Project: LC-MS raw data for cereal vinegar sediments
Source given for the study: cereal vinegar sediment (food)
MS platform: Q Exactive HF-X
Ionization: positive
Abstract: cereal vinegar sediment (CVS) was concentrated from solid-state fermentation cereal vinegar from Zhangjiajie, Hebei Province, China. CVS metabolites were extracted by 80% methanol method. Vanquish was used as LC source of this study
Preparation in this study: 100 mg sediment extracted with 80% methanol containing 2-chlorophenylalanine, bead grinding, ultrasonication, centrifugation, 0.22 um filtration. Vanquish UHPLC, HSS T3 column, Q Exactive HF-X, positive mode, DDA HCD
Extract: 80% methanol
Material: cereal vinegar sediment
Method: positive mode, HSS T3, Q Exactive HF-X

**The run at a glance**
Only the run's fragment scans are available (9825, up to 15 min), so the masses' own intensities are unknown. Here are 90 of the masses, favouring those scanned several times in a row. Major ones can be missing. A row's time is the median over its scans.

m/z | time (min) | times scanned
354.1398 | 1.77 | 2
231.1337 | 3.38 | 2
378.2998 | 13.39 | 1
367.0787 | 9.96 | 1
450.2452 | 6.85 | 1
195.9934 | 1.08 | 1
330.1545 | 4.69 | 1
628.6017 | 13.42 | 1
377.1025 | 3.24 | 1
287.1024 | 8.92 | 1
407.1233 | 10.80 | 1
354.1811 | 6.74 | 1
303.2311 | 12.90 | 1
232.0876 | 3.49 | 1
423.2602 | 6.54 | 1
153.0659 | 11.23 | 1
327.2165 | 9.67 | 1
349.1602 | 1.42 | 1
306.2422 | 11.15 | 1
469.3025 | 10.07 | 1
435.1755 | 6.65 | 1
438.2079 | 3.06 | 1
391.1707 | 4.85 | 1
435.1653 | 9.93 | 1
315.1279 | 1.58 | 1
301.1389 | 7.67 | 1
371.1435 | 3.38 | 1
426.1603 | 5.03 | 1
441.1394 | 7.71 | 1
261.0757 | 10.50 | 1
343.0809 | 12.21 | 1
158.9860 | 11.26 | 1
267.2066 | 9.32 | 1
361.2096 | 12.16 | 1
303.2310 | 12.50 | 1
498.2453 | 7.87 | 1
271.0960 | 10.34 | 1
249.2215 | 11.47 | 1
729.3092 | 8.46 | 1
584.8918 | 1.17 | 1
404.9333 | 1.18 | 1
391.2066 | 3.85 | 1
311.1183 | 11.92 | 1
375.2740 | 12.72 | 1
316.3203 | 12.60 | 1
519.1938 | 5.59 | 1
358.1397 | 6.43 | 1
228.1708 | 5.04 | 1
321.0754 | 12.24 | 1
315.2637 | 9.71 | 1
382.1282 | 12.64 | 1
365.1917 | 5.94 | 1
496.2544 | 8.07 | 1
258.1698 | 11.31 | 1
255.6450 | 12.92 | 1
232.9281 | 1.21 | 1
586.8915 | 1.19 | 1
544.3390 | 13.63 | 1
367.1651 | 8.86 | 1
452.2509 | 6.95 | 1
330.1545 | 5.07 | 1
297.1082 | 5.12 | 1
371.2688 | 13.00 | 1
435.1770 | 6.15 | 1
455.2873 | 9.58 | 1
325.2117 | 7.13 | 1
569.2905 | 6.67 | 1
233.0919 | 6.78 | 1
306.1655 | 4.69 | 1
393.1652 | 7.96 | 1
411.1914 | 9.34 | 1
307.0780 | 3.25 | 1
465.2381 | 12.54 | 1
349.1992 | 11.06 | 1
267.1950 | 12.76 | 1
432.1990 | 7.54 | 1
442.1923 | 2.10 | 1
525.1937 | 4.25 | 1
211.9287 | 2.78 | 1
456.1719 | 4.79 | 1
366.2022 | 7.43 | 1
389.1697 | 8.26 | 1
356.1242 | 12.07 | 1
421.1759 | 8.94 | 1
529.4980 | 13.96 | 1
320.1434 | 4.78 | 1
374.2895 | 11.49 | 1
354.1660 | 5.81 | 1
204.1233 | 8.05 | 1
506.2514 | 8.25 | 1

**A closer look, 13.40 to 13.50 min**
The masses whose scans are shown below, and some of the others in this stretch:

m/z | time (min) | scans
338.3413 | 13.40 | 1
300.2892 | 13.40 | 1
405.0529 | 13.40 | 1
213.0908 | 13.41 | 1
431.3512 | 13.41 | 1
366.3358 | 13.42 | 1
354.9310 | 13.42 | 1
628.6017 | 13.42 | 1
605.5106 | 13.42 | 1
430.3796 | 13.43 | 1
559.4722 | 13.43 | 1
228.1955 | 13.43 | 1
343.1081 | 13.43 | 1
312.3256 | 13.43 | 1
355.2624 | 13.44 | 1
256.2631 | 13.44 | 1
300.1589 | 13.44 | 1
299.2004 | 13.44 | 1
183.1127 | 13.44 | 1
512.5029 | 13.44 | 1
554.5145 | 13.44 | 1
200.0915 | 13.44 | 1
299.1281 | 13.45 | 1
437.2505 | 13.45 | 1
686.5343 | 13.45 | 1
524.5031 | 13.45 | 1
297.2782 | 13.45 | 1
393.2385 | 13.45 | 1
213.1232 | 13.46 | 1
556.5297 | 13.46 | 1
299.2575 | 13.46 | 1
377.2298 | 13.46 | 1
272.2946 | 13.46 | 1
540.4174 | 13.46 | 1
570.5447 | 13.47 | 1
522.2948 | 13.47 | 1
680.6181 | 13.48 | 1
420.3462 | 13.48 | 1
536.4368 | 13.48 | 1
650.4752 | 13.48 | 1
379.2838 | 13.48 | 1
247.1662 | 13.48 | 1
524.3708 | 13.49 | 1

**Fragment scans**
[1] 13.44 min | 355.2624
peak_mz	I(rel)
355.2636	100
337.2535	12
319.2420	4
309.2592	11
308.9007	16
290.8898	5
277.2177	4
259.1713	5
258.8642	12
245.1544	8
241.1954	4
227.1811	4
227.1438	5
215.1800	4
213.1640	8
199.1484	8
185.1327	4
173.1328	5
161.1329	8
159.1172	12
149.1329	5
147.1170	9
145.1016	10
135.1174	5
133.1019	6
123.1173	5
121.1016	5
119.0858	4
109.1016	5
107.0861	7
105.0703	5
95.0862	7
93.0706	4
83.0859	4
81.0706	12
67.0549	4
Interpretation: Ion C24H35O2+, likely [M+H-2H2O]+ of C24H38O4; structure open.
Peaks:
- m/z 355.2636 C24H35O2+ precursor
- m/z 337.2535 C24H33O+
- m/z 309.2592 C23H33+
- m/z 277.2177 C18H29O2+
- m/z 259.1713 C17H23O2+
- m/z 245.1544 C16H21O2+
- m/z 241.1954 C18H25+
- m/z 227.1811 C17H23+
- m/z 227.1438 C16H19O+
- m/z 215.1800 C16H23+
- m/z 213.1640 C16H21+
- m/z 199.1484 C15H19+
- m/z 185.1327 C14H17+
- m/z 173.1328 C13H17+
- m/z 161.1329 C12H17+
- m/z 159.1172 C12H15+
- m/z 149.1329 C11H17+
- m/z 147.1170 C11H15+
- m/z 145.1016 C11H13+
- m/z 135.1174 C10H15+
- m/z 133.1019 C10H13+
- m/z 123.1173 C9H15+
- m/z 121.1016 C9H13+
- m/z 119.0858 C9H11+
- m/z 109.1016 C8H13+
- m/z 107.0861 C8H11+
- m/z 105.0703 C8H9+
- m/z 95.0862 C7H11+
- m/z 93.0706 C7H9+
- m/z 83.0859 C6H11+
- m/z 81.0706 C6H9+
- m/z 67.0549 C5H7+

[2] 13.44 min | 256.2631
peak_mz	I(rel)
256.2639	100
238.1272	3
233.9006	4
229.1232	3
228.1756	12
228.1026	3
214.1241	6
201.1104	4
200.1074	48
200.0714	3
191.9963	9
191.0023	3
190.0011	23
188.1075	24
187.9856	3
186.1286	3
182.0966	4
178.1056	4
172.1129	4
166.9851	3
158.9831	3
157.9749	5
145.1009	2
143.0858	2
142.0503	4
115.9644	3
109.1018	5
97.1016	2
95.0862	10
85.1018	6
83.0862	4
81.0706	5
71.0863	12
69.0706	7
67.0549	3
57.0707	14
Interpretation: Ion formula C16H34NO+; adduct and structure open. Another ion of the same compound would help confirm this.

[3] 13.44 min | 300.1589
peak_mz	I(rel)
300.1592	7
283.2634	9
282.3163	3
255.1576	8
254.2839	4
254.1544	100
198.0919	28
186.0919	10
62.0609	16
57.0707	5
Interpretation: Ion formula C18H22NO3+; adduct and structure open.
Peaks:
- m/z 300.1592 C18H22NO3+ precursor
- m/z 254.1544 C17H20NO+
- m/z 198.0919 C13H12NO+
- m/z 186.0919 C12H12NO+
- m/z 62.0609 C2H8NO+
- m/z 57.0707 C4H9+

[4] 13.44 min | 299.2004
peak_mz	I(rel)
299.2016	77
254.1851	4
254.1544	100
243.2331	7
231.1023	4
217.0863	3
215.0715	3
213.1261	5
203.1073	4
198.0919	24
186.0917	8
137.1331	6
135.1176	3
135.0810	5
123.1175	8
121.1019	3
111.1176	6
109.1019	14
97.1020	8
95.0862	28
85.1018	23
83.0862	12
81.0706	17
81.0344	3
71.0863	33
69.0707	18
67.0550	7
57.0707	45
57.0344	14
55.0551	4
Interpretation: Tentative composition C20H27O2+.
Peaks:
- m/z 299.2016 C20H27O2+ precursor
- m/z 203.1073 C13H15O2+
- m/z 137.1331 C10H17+
- m/z 135.0810 C9H11O+
- m/z 123.1175 C9H15+
- m/z 111.1176 C8H15+
- m/z 109.1019 C8H13+
- m/z 97.1020 C7H13+
- m/z 95.0862 C7H11+
- m/z 85.1018 C6H13+
- m/z 83.0862 C6H11+
- m/z 81.0706 C6H9+
- m/z 71.0863 C5H11+
- m/z 69.0707 C5H9+
- m/z 67.0550 C5H7+
- m/z 57.0707 C4H9+
- m/z 57.0344 C3H5O+
- m/z 55.0551 C4H7+

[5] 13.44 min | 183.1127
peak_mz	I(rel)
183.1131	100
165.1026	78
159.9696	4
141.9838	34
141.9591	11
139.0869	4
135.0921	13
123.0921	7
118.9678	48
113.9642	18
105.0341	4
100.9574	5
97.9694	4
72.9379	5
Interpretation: Tentative composition C9H15N2O2+.

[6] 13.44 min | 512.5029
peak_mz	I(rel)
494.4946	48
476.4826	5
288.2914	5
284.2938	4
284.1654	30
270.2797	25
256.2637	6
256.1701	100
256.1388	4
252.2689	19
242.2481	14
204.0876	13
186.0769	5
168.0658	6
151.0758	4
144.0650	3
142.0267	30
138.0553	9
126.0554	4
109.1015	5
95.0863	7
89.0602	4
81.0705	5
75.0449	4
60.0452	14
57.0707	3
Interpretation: Ion formula C32H66NO3+; adduct and structure open.

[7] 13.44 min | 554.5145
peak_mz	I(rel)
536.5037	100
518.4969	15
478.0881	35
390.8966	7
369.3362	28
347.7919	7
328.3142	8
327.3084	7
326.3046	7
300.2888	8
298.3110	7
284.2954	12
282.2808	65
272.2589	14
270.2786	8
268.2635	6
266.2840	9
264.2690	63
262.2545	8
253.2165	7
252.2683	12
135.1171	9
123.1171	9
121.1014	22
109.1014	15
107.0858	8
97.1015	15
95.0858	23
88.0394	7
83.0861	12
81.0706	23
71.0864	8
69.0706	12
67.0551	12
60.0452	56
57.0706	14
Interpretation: Ion formula C34H68NO4+; adduct and structure open.
Peaks:
- m/z 518.4969 C34H64NO2+
- m/z 298.3110 C19H40NO+
- m/z 284.2954 C18H38NO+
- m/z 282.2808 C18H36NO+
- m/z 272.2589 C16H34NO2+
- m/z 264.2690 C18H34N+
- m/z 262.2545 C18H32N+
- m/z 253.2165 C16H29O2+
- m/z 135.1171 C10H15+
- m/z 123.1171 C9H15+
- m/z 121.1014 C9H13+
- m/z 109.1014 C8H13+
- m/z 107.0858 C8H11+
- m/z 97.1015 C7H13+
- m/z 95.0858 C7H11+
- m/z 88.0394 C3H6NO2+
- m/z 83.0861 C6H11+
- m/z 81.0706 C6H9+
- m/z 71.0864 C5H11+
- m/z 69.0706 C5H9+
- m/z 67.0551 C5H7+
- m/z 60.0452 C2H6NO+
- m/z 57.0706 C4H9+

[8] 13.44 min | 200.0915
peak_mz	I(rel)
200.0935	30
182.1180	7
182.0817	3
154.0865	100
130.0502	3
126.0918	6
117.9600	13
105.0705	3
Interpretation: Ion formula C9H14NO4+; adduct and structure open.
Peaks:
- m/z 200.0935 C9H14NO4+ precursor
- m/z 154.0865 C8H12NO2+
- m/z 126.0918 C7H12NO+

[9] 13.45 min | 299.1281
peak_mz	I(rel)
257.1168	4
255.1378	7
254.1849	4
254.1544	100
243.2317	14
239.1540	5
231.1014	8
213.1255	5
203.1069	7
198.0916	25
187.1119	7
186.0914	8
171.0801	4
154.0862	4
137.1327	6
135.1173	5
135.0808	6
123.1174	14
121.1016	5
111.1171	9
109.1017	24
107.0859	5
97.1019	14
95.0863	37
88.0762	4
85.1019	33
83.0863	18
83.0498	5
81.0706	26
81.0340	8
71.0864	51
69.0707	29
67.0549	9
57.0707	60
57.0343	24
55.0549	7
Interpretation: Tentative composition C18H19O4+.
Peaks:
- m/z 203.1069 C13H15O2+
- m/z 187.1119 C13H15O+
- m/z 135.1173 C10H15+
- m/z 135.0808 C9H11O+
- m/z 121.1016 C9H13+
- m/z 109.1017 C8H13+
- m/z 107.0859 C8H11+
- m/z 97.1019 C7H13+
- m/z 95.0863 C7H11+
- m/z 85.1019 C6H13+
- m/z 83.0863 C6H11+
- m/z 83.0498 C5H7O+
- m/z 81.0706 C6H9+
- m/z 81.0340 C5H5O+
- m/z 71.0864 C5H11+
- m/z 69.0707 C5H9+
- m/z 67.0549 C5H7+
- m/z 57.0707 C4H9+
- m/z 57.0343 C3H5O+
- m/z 55.0549 C4H7+

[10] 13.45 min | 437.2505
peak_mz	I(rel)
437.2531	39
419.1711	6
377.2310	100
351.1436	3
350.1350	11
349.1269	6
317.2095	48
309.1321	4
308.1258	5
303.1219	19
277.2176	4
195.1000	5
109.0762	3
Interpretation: Ion C22H38NaO7+, likely [M+Na]+ of C22H38O7; structure open.
Peaks:
- m/z 437.2531 C22H38NaO7+ precursor
- m/z 377.2310 C20H34NaO5+
- m/z 317.2095 C18H30NaO3+
- m/z 277.2176 C18H29O2+
- m/z 195.1000 C9H16NaO3+

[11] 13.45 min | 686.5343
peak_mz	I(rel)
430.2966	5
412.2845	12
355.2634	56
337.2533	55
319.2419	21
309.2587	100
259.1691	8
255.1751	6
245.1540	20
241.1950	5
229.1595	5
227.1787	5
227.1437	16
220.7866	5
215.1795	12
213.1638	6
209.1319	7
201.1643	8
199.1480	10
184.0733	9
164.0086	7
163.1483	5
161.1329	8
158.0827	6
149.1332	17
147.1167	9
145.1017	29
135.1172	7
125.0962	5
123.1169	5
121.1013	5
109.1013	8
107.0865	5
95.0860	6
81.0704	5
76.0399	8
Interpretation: Ion formula C42H72NO6+; adduct and structure open. Class: Steroids and steroid derivatives.
Peaks:
- m/z 430.2966 C26H40NO4+
- m/z 412.2845 C23H40O6+•
- m/z 355.2634 C24H35O2+
- m/z 337.2533 C24H33O+
- m/z 309.2587 C23H33+
- m/z 255.1751 C18H23O+
- m/z 245.1540 C16H21O2+
- m/z 229.1595 C16H21O+
- m/z 227.1437 C16H19O+
- m/z 215.1795 C16H23+
- m/z 213.1638 C16H21+
- m/z 201.1643 C15H21+
- m/z 163.1483 C12H19+
- m/z 161.1329 C12H17+
- m/z 158.0827 C7H12NO3+
- m/z 149.1332 C11H17+
- m/z 147.1167 C11H15+
- m/z 145.1017 C11H13+
- m/z 135.1172 C10H15+
- m/z 125.0962 C8H13O+
- m/z 123.1169 C9H15+
- m/z 121.1013 C9H13+
- m/z 109.1013 C8H13+
- m/z 107.0865 C8H11+
- m/z 95.0860 C7H11+
- m/z 81.0704 C6H9+
- m/z 76.0399 C2H6NO2+

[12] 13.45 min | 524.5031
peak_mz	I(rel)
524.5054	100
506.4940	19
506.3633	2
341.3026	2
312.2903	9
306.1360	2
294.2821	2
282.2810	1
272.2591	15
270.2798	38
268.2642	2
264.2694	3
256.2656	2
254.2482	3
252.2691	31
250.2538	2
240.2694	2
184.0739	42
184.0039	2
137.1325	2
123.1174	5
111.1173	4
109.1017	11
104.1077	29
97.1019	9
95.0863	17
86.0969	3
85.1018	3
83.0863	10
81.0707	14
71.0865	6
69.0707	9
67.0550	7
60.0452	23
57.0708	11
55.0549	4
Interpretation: Losses from the precursor: H2O to 506.4940. Fragments with one fitting formula: 123.1174 C9H15+, 111.1173 C8H15+, 109.1017 C8H13+, 104.1077 C5H14NO+, 97.1019 C7H13+, 95.0863 C7H11+, 86.0969 C5H12N+, 85.1018 C6H13+, 83.0863 C6H11+, 81.0707 C6H9+, 71.0865 C5H11+, 69.0707 C5H9+, 67.0550 C5H7+, 60.0452 C2H6NO+, 55.0549 C4H7+. No confident formula. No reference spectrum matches.

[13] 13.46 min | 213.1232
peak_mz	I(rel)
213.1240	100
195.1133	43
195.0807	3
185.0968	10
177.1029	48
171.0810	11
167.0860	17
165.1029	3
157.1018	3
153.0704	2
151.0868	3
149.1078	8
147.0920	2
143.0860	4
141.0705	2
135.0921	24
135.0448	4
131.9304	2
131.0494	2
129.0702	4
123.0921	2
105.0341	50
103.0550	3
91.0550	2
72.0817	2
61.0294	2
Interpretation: Ion C10H17N2O3+, likely [M+H]+ of C10H16N2O3; structure open.
Peaks:
- m/z 213.1240 C10H17N2O3+ precursor
- m/z 195.1133 C10H15N2O2+
- m/z 177.1029 C10H13N2O+
- m/z 165.1029 C9H13N2O+
- m/z 151.0868 C8H11N2O+
- m/z 149.1078 C9H13N2+
- m/z 147.0920 C9H11N2+
- m/z 135.0921 C8H11N2+
- m/z 135.0448 C8H7O2+
- m/z 131.0494 C9H7O+
- m/z 105.0341 C7H5O+
- m/z 103.0550 C8H7+

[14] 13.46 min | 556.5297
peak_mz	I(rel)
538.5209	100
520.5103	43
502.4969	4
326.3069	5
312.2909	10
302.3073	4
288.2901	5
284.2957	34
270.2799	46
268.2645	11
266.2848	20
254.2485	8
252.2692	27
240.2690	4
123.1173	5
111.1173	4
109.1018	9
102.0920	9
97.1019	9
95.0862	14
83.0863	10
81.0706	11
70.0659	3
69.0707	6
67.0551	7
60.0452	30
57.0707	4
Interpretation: Likely the lipid Cer 34:0;O3 (C34H69NO4, [M+H]+).
Peaks:
- m/z 538.5209 C34H68NO3+
- m/z 520.5103 C34H66NO2+
- m/z 326.3069 C20H40NO2+
- m/z 312.2909 C19H38NO2+
- m/z 288.2901 C17H38NO2+
- m/z 284.2957 C18H38NO+
- m/z 270.2799 C17H36NO+
- m/z 268.2645 C17H34NO+
- m/z 266.2848 C18H36N+
- m/z 254.2485 C16H32NO+
- m/z 252.2692 C17H34N+
- m/z 240.2690 C16H34N+
- m/z 123.1173 C9H15+
- m/z 109.1018 C8H13+
- m/z 102.0920 C5H12NO+
- m/z 97.1019 C7H13+
- m/z 95.0862 C7H11+
- m/z 83.0863 C6H11+
- m/z 81.0706 C6H9+
- m/z 69.0707 C5H9+
- m/z 67.0551 C5H7+
- m/z 60.0452 C2H6NO+
- m/z 57.0707 C4H9+

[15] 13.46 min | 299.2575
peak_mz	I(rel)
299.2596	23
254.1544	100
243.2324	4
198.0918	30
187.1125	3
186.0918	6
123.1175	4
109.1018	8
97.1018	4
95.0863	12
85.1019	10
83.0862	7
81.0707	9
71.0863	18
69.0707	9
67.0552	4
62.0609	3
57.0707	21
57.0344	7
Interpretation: Fragments with one fitting formula: 109.1018 C8H13+, 95.0863 C7H11+, 85.1019 C6H13+, 83.0862 C6H11+, 81.0707 C6H9+, 71.0863 C5H11+, 69.0707 C5H9+, 57.0707 C4H9+, 57.0344 C3H5O+. No confident formula. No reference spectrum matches.

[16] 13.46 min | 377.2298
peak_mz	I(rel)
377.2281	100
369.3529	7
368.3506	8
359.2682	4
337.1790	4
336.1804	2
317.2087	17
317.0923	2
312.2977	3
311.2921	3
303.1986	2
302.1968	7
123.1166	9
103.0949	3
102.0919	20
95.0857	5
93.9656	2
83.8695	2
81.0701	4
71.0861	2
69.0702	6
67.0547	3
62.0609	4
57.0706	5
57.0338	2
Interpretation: Fragments with one fitting formula: 102.0919 C5H12NO+, 95.0857 C7H11+, 81.0701 C6H9+, 71.0861 C5H11+, 69.0702 C5H9+, 67.0547 C5H7+, 62.0609 C2H8NO+, 57.0706 C4H9+, 57.0338 C3H5O+. No confident formula. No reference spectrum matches.

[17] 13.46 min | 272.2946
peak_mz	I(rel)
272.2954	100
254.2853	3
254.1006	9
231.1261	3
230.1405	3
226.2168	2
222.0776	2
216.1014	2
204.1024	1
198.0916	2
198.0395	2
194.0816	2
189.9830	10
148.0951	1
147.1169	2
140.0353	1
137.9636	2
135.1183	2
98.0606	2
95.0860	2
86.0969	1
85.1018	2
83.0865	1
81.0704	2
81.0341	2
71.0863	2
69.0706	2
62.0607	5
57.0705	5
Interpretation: Tentative composition C17H38NO+.

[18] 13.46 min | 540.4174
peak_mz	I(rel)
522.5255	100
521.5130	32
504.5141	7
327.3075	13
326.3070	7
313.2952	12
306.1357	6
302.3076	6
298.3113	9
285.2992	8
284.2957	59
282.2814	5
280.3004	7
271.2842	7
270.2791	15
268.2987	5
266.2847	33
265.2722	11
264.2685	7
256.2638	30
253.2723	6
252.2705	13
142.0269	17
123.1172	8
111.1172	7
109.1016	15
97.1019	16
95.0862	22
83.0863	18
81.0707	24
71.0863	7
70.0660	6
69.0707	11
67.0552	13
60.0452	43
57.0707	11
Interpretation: Tentative composition C31H59NO4P+.
Structure candidates for C31H58NO4P [M+H]+, most likely first:
- CCC(CCC(C)C1CCC2C3CCC4CC(OP(=O)(O)OCCN)CCC4(C)C3CCC12C)C(C)C, p=14%
- not listed, p=86%
Peaks:
- m/z 298.3113 C19H40NO+
- m/z 284.2957 C18H38NO+
- m/z 282.2814 C18H36NO+
- m/z 280.3004 C19H38N+
- m/z 266.2847 C18H36N+
- m/z 256.2638 C16H34NO+
- m/z 252.2705 C17H34N+
- m/z 142.0269 C2H9NO4P+
- m/z 123.1172 C9H15+
- m/z 111.1172 C8H15+
- m/z 109.1016 C8H13+
- m/z 97.1019 C7H13+
- m/z 95.0862 C7H11+
- m/z 83.0863 C6H11+
- m/z 81.0707 C6H9+
- m/z 71.0863 C5H11+
- m/z 70.0660 C4H8N+
- m/z 69.0707 C5H9+
- m/z 67.0552 C5H7+
- m/z 60.0452 C2H6NO+
- m/z 57.0707 C4H9+

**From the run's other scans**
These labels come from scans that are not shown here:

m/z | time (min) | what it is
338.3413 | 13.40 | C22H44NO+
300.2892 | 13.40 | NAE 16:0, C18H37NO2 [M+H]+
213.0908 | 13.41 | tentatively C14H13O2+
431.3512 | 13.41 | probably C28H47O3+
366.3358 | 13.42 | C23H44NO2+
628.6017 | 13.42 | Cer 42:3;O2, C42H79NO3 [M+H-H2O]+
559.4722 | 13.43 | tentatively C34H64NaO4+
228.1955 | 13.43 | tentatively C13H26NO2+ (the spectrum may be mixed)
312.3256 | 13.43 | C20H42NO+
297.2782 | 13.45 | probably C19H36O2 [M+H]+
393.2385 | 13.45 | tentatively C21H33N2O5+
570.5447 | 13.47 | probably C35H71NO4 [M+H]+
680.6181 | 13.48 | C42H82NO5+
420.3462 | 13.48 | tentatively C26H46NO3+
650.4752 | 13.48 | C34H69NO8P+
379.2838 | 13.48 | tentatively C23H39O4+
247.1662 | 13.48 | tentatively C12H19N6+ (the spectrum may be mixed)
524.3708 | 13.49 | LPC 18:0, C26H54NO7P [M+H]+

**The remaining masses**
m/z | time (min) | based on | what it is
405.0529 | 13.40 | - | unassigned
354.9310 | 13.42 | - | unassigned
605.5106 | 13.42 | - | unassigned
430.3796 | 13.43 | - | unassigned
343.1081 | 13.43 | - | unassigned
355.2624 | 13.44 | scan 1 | probably C24H38O4 [M+H-2H2O]+
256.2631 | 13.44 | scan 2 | probably C16H34NO+
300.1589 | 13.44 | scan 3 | C18H22NO3+
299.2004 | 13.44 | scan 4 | tentatively C20H27O2+
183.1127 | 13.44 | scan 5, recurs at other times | tentatively C9H15N2O2+ (perhaps background, or a peak's tail)
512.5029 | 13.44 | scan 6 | probably C32H66NO3+
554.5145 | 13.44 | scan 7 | C34H68NO4+
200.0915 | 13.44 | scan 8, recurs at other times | C9H14NO4+ (perhaps background, or a peak's tail)
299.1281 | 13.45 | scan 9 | tentatively C18H19O4+
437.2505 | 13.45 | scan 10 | probably C22H38O7 [M+Na]+
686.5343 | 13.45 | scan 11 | C42H72NO6+
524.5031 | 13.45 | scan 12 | unassigned
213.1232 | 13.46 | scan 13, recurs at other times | probably C10H16N2O3 [M+H]+ (perhaps background, or a peak's tail)
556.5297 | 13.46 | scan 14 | likely Cer 34:0;O3, C34H69NO4 [M+H]+
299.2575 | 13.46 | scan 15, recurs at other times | unassigned (perhaps background, or a peak's tail)
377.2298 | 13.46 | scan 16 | unassigned
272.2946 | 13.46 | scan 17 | tentatively C17H38NO+
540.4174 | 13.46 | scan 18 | tentatively C31H59NO4P+
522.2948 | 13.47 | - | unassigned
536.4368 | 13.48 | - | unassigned